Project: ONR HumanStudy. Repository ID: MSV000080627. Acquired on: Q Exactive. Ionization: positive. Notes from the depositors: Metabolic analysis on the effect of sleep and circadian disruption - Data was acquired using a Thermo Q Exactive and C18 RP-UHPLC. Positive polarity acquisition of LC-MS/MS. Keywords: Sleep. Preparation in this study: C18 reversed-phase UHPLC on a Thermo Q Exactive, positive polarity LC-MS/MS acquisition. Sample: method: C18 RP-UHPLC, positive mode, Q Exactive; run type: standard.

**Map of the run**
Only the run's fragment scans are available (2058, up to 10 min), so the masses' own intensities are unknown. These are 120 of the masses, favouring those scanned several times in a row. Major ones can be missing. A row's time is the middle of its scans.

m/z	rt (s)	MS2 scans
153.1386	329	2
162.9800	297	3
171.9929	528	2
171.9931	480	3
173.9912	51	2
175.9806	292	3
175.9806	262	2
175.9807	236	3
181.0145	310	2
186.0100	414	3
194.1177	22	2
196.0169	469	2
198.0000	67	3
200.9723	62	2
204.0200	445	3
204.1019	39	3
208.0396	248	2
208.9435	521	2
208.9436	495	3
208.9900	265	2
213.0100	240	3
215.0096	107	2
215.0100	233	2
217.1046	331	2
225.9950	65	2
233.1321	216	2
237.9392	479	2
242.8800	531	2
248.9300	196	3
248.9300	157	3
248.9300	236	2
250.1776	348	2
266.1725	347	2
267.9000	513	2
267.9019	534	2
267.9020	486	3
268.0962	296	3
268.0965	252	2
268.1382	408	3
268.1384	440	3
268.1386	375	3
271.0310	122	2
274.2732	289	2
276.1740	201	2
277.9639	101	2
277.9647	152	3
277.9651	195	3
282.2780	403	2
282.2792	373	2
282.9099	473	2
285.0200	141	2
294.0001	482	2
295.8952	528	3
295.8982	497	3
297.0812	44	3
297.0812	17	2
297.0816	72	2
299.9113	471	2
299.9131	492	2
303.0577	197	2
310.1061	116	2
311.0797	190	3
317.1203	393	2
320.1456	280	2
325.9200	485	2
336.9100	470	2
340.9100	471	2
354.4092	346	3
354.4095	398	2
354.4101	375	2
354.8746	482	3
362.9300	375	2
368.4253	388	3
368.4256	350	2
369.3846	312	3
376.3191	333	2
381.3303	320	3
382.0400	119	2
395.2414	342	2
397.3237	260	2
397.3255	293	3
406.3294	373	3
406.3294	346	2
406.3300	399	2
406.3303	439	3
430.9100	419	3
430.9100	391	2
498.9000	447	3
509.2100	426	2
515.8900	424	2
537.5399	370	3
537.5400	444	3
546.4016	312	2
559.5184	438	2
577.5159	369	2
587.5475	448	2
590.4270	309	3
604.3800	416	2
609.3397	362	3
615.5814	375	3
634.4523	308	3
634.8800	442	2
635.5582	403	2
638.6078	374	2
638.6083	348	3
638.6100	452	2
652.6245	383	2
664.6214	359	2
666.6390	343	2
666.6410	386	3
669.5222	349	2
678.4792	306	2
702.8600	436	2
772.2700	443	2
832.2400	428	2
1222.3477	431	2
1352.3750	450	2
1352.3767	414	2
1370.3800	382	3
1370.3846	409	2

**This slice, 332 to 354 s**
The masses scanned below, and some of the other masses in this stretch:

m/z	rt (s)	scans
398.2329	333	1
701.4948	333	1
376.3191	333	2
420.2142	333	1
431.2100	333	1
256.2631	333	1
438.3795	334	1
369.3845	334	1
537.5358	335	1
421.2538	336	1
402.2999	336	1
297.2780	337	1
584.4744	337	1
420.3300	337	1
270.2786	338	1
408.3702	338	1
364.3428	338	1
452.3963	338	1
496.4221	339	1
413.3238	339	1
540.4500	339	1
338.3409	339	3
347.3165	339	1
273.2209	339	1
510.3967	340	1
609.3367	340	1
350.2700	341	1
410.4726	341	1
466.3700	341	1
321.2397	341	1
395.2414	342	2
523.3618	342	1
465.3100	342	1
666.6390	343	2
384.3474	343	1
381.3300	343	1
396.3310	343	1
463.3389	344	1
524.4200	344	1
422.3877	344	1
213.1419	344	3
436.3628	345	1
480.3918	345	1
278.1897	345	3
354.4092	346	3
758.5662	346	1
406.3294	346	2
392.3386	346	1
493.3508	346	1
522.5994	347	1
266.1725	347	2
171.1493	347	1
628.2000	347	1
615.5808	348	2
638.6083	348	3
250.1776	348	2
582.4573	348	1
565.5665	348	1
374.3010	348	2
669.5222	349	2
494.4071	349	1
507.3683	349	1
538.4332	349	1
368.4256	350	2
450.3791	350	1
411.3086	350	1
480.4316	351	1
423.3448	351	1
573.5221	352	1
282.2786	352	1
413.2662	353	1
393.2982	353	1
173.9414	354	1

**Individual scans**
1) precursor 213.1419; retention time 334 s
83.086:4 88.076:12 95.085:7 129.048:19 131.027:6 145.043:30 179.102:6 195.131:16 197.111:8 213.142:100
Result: Losses from the precursor: H2O to 195.131.

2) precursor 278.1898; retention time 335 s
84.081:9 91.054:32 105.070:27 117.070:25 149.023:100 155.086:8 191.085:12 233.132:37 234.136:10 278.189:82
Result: Composition C20H24N+; not identified further. Confidence 1.00. Class: Dibenzocycloheptenes.
Annotated peaks:
- 278.189 C20H24N+ precursor
- 233.132 C18H17+ (C2H7N lost)
- 191.085 C15H11+ (C5H13N lost)
- 155.086 C12H11+
- 117.070 C9H9+
- 105.070 C8H9+
- 91.054 C7H7+
- 84.081 C5H10N+

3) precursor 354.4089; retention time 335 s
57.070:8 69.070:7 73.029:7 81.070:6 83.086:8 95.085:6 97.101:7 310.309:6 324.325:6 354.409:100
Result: Unassigned.

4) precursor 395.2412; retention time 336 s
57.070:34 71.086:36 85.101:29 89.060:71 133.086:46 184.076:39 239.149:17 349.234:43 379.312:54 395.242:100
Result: No confident match or formula.

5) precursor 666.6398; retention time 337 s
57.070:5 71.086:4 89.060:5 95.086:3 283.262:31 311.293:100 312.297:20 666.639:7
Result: Tentative composition C42H84NO4+. Confidence 0.64.
Annotated peaks:
- 666.639 C42H84NO4+ precursor
- 311.293 C20H39O2+
- 283.262 C18H35O2+
- 57.070 C4H9+

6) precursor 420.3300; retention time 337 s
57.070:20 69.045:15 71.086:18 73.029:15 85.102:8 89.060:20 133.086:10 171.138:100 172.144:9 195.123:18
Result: Likely Triethylene glycol bis(2-ethylhexanoate), CCCCC(CC)C(=O)OCCOCCOCCOC(=O)C(CC)CCCC or a close isomer (C22H42O6, [M+NH4]+). Confidence 0.71.
Structure candidates for C22H42O6 [M+NH4]+, most likely first:
- Triethylene glycol bis(2-ethylhexanoate), CCCCC(CC)C(=O)OCCOCCOCCOC(=O)C(CC)CCCC 43%
- Span 40, CCCCCCCCCCCCCCCC(=O)OCC(O)C1OCC(O)C1O 4%
- something else 53%
Annotated peaks:
- 195.123 C8H19O5+
- 171.138 C10H19O2+
- 85.102 C6H13+
- 73.029 C3H5O2+
- 71.086 C5H11+
- 57.070 C4H9+

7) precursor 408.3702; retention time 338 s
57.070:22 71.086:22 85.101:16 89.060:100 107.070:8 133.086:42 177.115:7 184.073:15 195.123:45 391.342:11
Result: Tentatively 2-[2-[2-(2-tetradecoxyethoxy)ethoxy]ethoxy]ethanol, CCCCCCCCCCCCCCOCCOCCOCCOCCO or a related isomer (C22H46O5, [M+NH4]+). Confidence 0.56. Class: Organooxygen compounds. A better scan would help confirm this.
Annotated peaks:
- 391.342 C22H47O5+ (NH3 lost)
- 195.123 C8H19O5+
- 107.070 C4H11O3+
- 85.101 C6H13+
- 71.086 C5H11+
- 57.070 C4H9+

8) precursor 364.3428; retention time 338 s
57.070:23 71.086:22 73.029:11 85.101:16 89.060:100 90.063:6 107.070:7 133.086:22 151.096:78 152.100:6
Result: Likely 2-[2-(2-tetradecoxyethoxy)ethoxy]ethanol, CCCCCCCCCCCCCCOCCOCCOCCO or a close isomer (C20H42O4, [M+NH4]+). Confidence 0.70. Class: Organooxygen compounds.
Annotated peaks:
- 151.096 C6H15O4+
- 107.070 C4H11O3+
- 85.101 C6H13+
- 73.029 C3H5O2+
- 71.086 C5H11+
- 57.070 C4H9+

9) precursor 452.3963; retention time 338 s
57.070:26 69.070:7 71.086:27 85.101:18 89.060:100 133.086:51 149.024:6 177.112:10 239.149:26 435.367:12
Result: Likely formula C24H50O6 ([M+NH4]+, ion C24H54NO6+). Confidence 0.87. Class: Organooxygen compounds. A better scan would help confirm this.
Structure candidates for C24H50O6 [M+NH4]+, most likely first:
- CCCCCCCCCCCCCCOCCOCCOCCOCCOCCO 44%
- something else 56%
Annotated peaks:
- 435.367 C24H51O6+ (NH3 lost)
- 239.149 C10H23O6+
- 85.101 C6H13+
- 71.086 C5H11+
- 69.070 C5H9+
- 57.070 C4H9+

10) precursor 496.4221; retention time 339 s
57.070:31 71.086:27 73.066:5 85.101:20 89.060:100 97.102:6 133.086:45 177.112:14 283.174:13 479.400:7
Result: Tentatively 3,6,9,12,15,18-Hexaoxadotriacontan-1-ol, CCCCCCCCCCCCCCOCCOCCOCCOCCOCCOCCO or a related isomer (C26H54O7, [M+NH4]+). Confidence 0.58. Class: Organooxygen compounds.
Annotated peaks:
- 283.174 C12H27O7+
- 97.102 C7H13+
- 85.101 C6H13+
- 73.066 C4H9O+
- 71.086 C5H11+
- 57.070 C4H9+

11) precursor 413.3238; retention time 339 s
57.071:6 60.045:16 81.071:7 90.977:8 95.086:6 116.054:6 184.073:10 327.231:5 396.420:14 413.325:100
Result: Elutes with scan 7, and together they fit one molecule, C22H46O5, as [M+NH4]+ there and [M+Na]+ here. Without that clue: No annotation.

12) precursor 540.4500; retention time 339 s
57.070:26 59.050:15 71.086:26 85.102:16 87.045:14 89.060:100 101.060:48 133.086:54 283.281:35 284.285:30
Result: Tentative composition C28H62NO8+. A better scan would help confirm this. Confidence 0.68.
Structure candidates for C28H58O8 [M+NH4]+, most likely first:
- CCCCCCCCCCCCCCOCCOCCOCCOCCOCCOCCOCCO 31%
- something else 69%
Annotated peaks:
- 101.060 C5H9O2+
- 87.045 C4H7O2+
- 85.102 C6H13+
- 71.086 C5H11+
- 59.050 C3H7O+
- 57.070 C4H9+

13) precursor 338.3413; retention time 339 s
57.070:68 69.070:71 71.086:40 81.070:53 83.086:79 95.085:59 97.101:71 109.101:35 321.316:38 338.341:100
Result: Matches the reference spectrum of FA 22:1 amide: C22H43NO, ion [M+H]+. Class: fatty acid amide.
Annotated peaks:
- 338.341 C22H44NO+ precursor
- 321.316 C22H41O+ (NH3 lost)
- 109.101 C8H13+
- 97.101 C7H13+
- 95.085 C7H11+
- 83.086 C6H11+
- 81.070 C6H9+
- 71.086 C5H11+
- 69.070 C5H9+
- 57.070 C4H9+

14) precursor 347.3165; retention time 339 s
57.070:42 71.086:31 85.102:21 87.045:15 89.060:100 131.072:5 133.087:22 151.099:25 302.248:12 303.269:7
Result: Appears at about the same time as scan 8, and the two masses fit one molecule, C20H42O4, as [M+NH4]+ there and [M+H]+ here. Tentatively 2-[2-(2-tetradecoxyethoxy)ethoxy]ethanol, CCCCCCCCCCCCCCOCCOCCOCCO or a related isomer (C20H42O4, [M+H]+). Confidence 0.69. Class: Organooxygen compounds.
Annotated peaks:
- 87.045 C4H7O2+
- 85.102 C6H13+
- 71.086 C5H11+
- 57.070 C4H9+

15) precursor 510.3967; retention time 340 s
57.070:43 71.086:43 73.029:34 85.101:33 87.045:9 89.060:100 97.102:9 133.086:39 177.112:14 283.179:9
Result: Likely formula C26H52O8 ([M+NH4]+, ion C26H56NO8+). A better scan would help confirm this. Confidence 0.77.
Structure candidates for C26H52O8 [M+NH4]+, most likely first:
- CCCCCCCCCCCCCC(=O)OCCOCCOCCOCCOCCOCCO 25%
- something else 75%
Annotated peaks:
- 177.112 C8H17O4+
- 133.086 C6H13O3+
- 97.102 C7H13+
- 89.060 C4H9O2+
- 87.045 C4H7O2+
- 85.101 C6H13+
- 73.029 C3H5O2+
- 71.086 C5H11+
- 57.070 C4H9+

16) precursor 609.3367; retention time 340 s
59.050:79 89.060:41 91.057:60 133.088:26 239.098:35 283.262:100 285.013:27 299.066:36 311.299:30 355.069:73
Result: Likely siloxane background ion. Confidence 0.95.

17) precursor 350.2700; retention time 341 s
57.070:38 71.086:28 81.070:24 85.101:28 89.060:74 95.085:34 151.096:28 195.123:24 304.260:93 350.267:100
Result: Unassigned.

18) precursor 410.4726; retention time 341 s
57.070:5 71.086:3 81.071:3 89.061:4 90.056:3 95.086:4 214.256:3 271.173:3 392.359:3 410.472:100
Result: Composition C28H60N+; not identified further. A better scan would help confirm this.

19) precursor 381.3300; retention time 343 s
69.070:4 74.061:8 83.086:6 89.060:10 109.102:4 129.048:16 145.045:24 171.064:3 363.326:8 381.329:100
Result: Unknown.

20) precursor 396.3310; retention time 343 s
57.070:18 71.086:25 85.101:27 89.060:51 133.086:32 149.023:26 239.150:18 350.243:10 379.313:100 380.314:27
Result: Likely formula C20H42O6 ([M+NH4]+, ion C20H46NO6+). Confidence 0.93. Class: Organooxygen compounds.
Structure candidates for C20H42O6 [M+NH4]+, most likely first:
- 2-[2-[2-[2-(2-decoxyethoxy)ethoxy]ethoxy]ethoxy]ethanol, CCCCCCCCCCOCCOCCOCCOCCOCCO 25%
- CCCCCCC(C)CCOCCOCCOCCOCCOCCO 7%
- CCC(C)CCCCCCOCCOCCOCCOCCOCCO 6%
- CC(C)CCCC(C)CCOCCOCCOCCOCCOCCO 5%
- CC(C)CCCCCCCOCCOCCOCCOCCOCCO 3%
- something else 54%
Annotated peaks:
- 239.150 C10H23O6+
- 133.086 C6H13O3+
- 89.060 C4H9O2+
- 85.101 C6H13+
- 71.086 C5H11+
- 57.070 C4H9+

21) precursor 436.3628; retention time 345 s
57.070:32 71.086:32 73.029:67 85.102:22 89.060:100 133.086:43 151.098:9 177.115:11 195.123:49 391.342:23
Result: Likely formula C23H46O6 ([M+NH4]+, ion C23H50NO6+). Confidence 0.90. Class: Carboxylic acids and derivatives.
Structure candidates for C23H46O6 [M+NH4]+, most likely first:
- CCCCCCCCCCCCCCOCCOCCOCCOCCOC=O (in silico) 21%
- something else 79%
Annotated peaks:
- 391.342 C22H47O5+ (CH3NO lost)
- 195.123 C8H19O5+
- 85.102 C6H13+
- 73.029 C3H5O2+
- 71.086 C5H11+
- 57.070 C4H9+

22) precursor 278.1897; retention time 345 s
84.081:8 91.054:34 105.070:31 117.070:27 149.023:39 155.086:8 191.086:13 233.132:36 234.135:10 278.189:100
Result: Composition C20H24N+; not identified further. Confidence 1.00. Class: Dibenzocycloheptenes.
Annotated peaks:
- 278.189 C20H24N+ precursor
- 233.132 C18H17+ (C2H7N lost)
- 191.086 C15H11+ (C5H13N lost)
- 155.086 C12H11+
- 117.070 C9H9+
- 105.070 C8H9+
- 91.054 C7H7+
- 84.081 C5H10N+

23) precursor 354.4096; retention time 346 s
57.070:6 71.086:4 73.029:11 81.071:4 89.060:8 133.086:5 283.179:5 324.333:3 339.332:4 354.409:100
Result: Unassigned.

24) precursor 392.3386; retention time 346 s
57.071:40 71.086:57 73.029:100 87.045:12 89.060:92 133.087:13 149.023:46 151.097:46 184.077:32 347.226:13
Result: Ranked ion formulas (unconfirmed): C21H46NO5+ 0.30.

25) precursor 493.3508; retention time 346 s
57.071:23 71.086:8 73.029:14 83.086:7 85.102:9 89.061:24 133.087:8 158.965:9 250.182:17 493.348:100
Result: No annotation.

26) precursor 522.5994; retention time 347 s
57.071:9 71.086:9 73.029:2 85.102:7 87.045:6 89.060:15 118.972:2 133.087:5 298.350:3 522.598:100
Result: Tentative composition C36H76N+. A better scan would help confirm this.

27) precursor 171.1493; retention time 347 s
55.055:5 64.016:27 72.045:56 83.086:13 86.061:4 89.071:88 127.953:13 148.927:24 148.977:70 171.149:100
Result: Likely formula C9H18N2O ([M+H]+, ion C9H19N2O+). Confidence 0.93.
Structure candidates for C9H18N2O [M+H]+, most likely first:
- 3-Cyclohexyl-1,1-dimethylurea, CN(C)C(=O)NC1CCCCC1 42%
- something else 58%
Annotated peaks:
- 171.149 C9H19N2O+ precursor
- 89.071 C3H9N2O+ (C6H10 lost)
- 86.061 C4H8NO+ (C5H11N lost)
- 83.086 C6H11+ (C3H8N2O lost)
- 72.045 C3H6NO+ (C6H13N lost)
- 55.055 C4H7+

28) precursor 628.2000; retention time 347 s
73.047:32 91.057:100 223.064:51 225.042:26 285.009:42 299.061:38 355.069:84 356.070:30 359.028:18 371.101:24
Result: Likely siloxane background ion. Confidence 0.95.

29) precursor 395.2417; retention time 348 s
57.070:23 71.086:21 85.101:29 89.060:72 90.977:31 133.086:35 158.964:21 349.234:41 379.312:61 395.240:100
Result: Tentative composition C20H36NaO6+. A better scan would help confirm this. Confidence 0.68.
Annotated peaks:
- 395.240 C20H36NaO6+ precursor
- 349.234 C19H34NaO4+ (CH2O2 lost)
- 133.086 C6H13O3+
- 89.060 C4H9O2+
- 85.101 C6H13+
- 71.086 C5H11+
- 57.070 C4H9+

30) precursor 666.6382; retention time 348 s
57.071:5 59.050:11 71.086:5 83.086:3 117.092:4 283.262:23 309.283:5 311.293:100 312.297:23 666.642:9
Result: Tentative composition C42H84NO4+. Confidence 0.64.
Annotated peaks:
- 666.642 C42H84NO4+ precursor
- 311.293 C20H39O2+
- 283.262 C18H35O2+
- 71.086 C5H11+
- 59.050 C3H7O+
- 57.071 C4H9+

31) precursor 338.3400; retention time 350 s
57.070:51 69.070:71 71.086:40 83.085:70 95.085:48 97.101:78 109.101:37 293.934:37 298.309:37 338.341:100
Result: Tentatively the lipid FA 22:1 amide (C22H43NO, [M+H]+). Confidence 0.57.
Annotated peaks:
- 338.341 C22H44NO+ precursor
- 298.309 C19H40NO+ (C3H4 lost)
- 109.101 C8H13+
- 97.101 C7H13+
- 95.085 C7H11+
- 83.085 C6H11+
- 71.086 C5H11+
- 69.070 C5H9+
- 57.070 C4H9+

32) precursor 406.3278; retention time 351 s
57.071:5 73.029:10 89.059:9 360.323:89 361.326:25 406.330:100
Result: Tentative composition C25H44NO3+. A better scan would help confirm this. Confidence 0.73.
Structure candidates for C25H43NO3 [M+H]+, most likely first:
- 2-amino-3-(4-hexadecoxyphenyl)propanoic acid, CCCCCCCCCCCCCCCCOc1ccc(CC(N)C(=O)O)cc1 13%
- 2-(hexadecylamino)-3-(4-hydroxyphenyl)propanoic acid, CCCCCCCCCCCCCCCCNC(Cc1ccc(O)cc1)C(=O)O 6%
- something else 81%
Annotated peaks:
- 406.330 C25H44NO3+ precursor
- 360.323 C24H42NO+ (CH2O2 lost)
- 73.029 C3H5O2+
- 57.071 C4H9+

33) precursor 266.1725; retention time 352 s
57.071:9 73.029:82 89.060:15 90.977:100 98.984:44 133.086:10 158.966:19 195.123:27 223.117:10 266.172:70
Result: Unknown.

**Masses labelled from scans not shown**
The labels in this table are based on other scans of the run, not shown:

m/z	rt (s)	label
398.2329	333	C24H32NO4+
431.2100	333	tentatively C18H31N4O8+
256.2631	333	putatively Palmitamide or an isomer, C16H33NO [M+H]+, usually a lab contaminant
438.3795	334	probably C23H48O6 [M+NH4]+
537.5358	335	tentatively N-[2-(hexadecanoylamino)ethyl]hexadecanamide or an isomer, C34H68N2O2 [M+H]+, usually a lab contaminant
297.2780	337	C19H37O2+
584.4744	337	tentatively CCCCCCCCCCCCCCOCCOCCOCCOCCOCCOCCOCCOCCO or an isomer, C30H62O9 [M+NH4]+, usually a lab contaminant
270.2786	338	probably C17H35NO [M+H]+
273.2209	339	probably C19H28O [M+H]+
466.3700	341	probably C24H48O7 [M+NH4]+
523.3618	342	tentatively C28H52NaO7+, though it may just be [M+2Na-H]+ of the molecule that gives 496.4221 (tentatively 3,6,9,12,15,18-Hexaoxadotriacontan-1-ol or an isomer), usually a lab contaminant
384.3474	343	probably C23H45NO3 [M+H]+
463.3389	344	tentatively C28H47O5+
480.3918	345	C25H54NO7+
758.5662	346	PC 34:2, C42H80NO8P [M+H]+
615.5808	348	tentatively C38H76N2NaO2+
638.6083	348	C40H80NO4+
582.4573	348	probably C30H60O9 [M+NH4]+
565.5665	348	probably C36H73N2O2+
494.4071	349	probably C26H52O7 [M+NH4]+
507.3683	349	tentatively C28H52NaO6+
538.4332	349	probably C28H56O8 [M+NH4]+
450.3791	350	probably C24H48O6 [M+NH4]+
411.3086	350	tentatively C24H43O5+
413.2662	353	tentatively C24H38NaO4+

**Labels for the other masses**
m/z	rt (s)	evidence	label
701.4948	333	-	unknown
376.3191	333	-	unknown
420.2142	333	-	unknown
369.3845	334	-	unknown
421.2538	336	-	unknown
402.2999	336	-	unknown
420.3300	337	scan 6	likely Triethylene glycol bis(2-ethylhexanoate) or an isomer, C22H42O6 [M+NH4]+, usually a lab contaminant
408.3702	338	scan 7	tentatively 2-[2-[2-(2-tetradecoxyethoxy)ethoxy]ethoxy]ethanol or an isomer, C22H46O5 [M+NH4]+, usually a lab contaminant
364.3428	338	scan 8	likely 2-[2-(2-tetradecoxyethoxy)ethoxy]ethanol or an isomer, C20H42O4 [M+NH4]+, usually a lab contaminant
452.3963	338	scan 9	probably C24H50O6 [M+NH4]+, in a PEG-type series, so probably a contaminant
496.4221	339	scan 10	tentatively 3,6,9,12,15,18-Hexaoxadotriacontan-1-ol or an isomer, C26H54O7 [M+NH4]+, usually a lab contaminant
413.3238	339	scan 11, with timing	probably [M+Na]+ of the molecule that gives 408.3702 (C22H46O5), usually a lab contaminant
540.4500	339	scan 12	tentatively C28H62NO8+, in a PEG-type series, so probably a contaminant
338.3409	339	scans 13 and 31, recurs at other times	putatively FA 22:1 amide, C22H43NO [M+H]+, usually a lab contaminant (perhaps background, or a peak's tail)
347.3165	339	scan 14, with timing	probably [M+H]+ of the molecule that gives 364.3428 (likely 2-[2-(2-tetradecoxyethoxy)ethoxy]ethanol or an isomer), usually a lab contaminant
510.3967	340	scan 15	probably C26H52O8 [M+NH4]+
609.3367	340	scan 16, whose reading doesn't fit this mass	unknown
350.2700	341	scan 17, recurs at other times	unknown (perhaps background, or a peak's tail)
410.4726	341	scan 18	probably C28H60N+
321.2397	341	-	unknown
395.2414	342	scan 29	tentatively C20H36NaO6+
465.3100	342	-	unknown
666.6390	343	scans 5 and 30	tentatively C42H84NO4+
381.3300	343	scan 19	unknown
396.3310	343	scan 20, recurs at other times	probably C20H42O6 [M+NH4]+ (perhaps background, or a peak's tail)
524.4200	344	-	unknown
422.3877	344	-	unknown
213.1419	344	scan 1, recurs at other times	unknown (perhaps background, or a peak's tail)
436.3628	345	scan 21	probably C23H46O6 [M+NH4]+
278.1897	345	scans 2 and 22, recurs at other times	C20H24N+ (perhaps background, or a peak's tail)
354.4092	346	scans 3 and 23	unknown
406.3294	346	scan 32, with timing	tentatively C25H44NO3+, though it may just be [M+Na]+ of the molecule that gives 384.3474 (C23H45NO3)
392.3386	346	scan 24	unknown
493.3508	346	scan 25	unknown
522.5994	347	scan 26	tentatively C36H76N+
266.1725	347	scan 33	unknown
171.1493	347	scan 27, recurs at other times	probably C9H18N2O [M+H]+ (perhaps background, or a peak's tail)
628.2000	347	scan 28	probably a siloxane background ion
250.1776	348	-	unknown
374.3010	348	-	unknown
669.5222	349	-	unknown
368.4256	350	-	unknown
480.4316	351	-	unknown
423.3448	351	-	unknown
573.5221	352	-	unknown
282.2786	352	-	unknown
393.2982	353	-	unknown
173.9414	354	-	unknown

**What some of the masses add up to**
- At 338 s, 2 masses probably come from one molecule, tentatively 2-[2-[2-(2-tetradecoxyethoxy)ethoxy]ethoxy]ethanol or an isomer (C22H46O5), usually a lab contaminant: 408.3702 [M+NH4]+ and 413.3238 [M+Na]+.
- At 338 s, 2 masses probably come from one molecule, likely 2-[2-(2-tetradecoxyethoxy)ethoxy]ethanol or an isomer (C20H42O4), usually a lab contaminant: 364.3428 [M+NH4]+ and 347.3165 [M+H]+.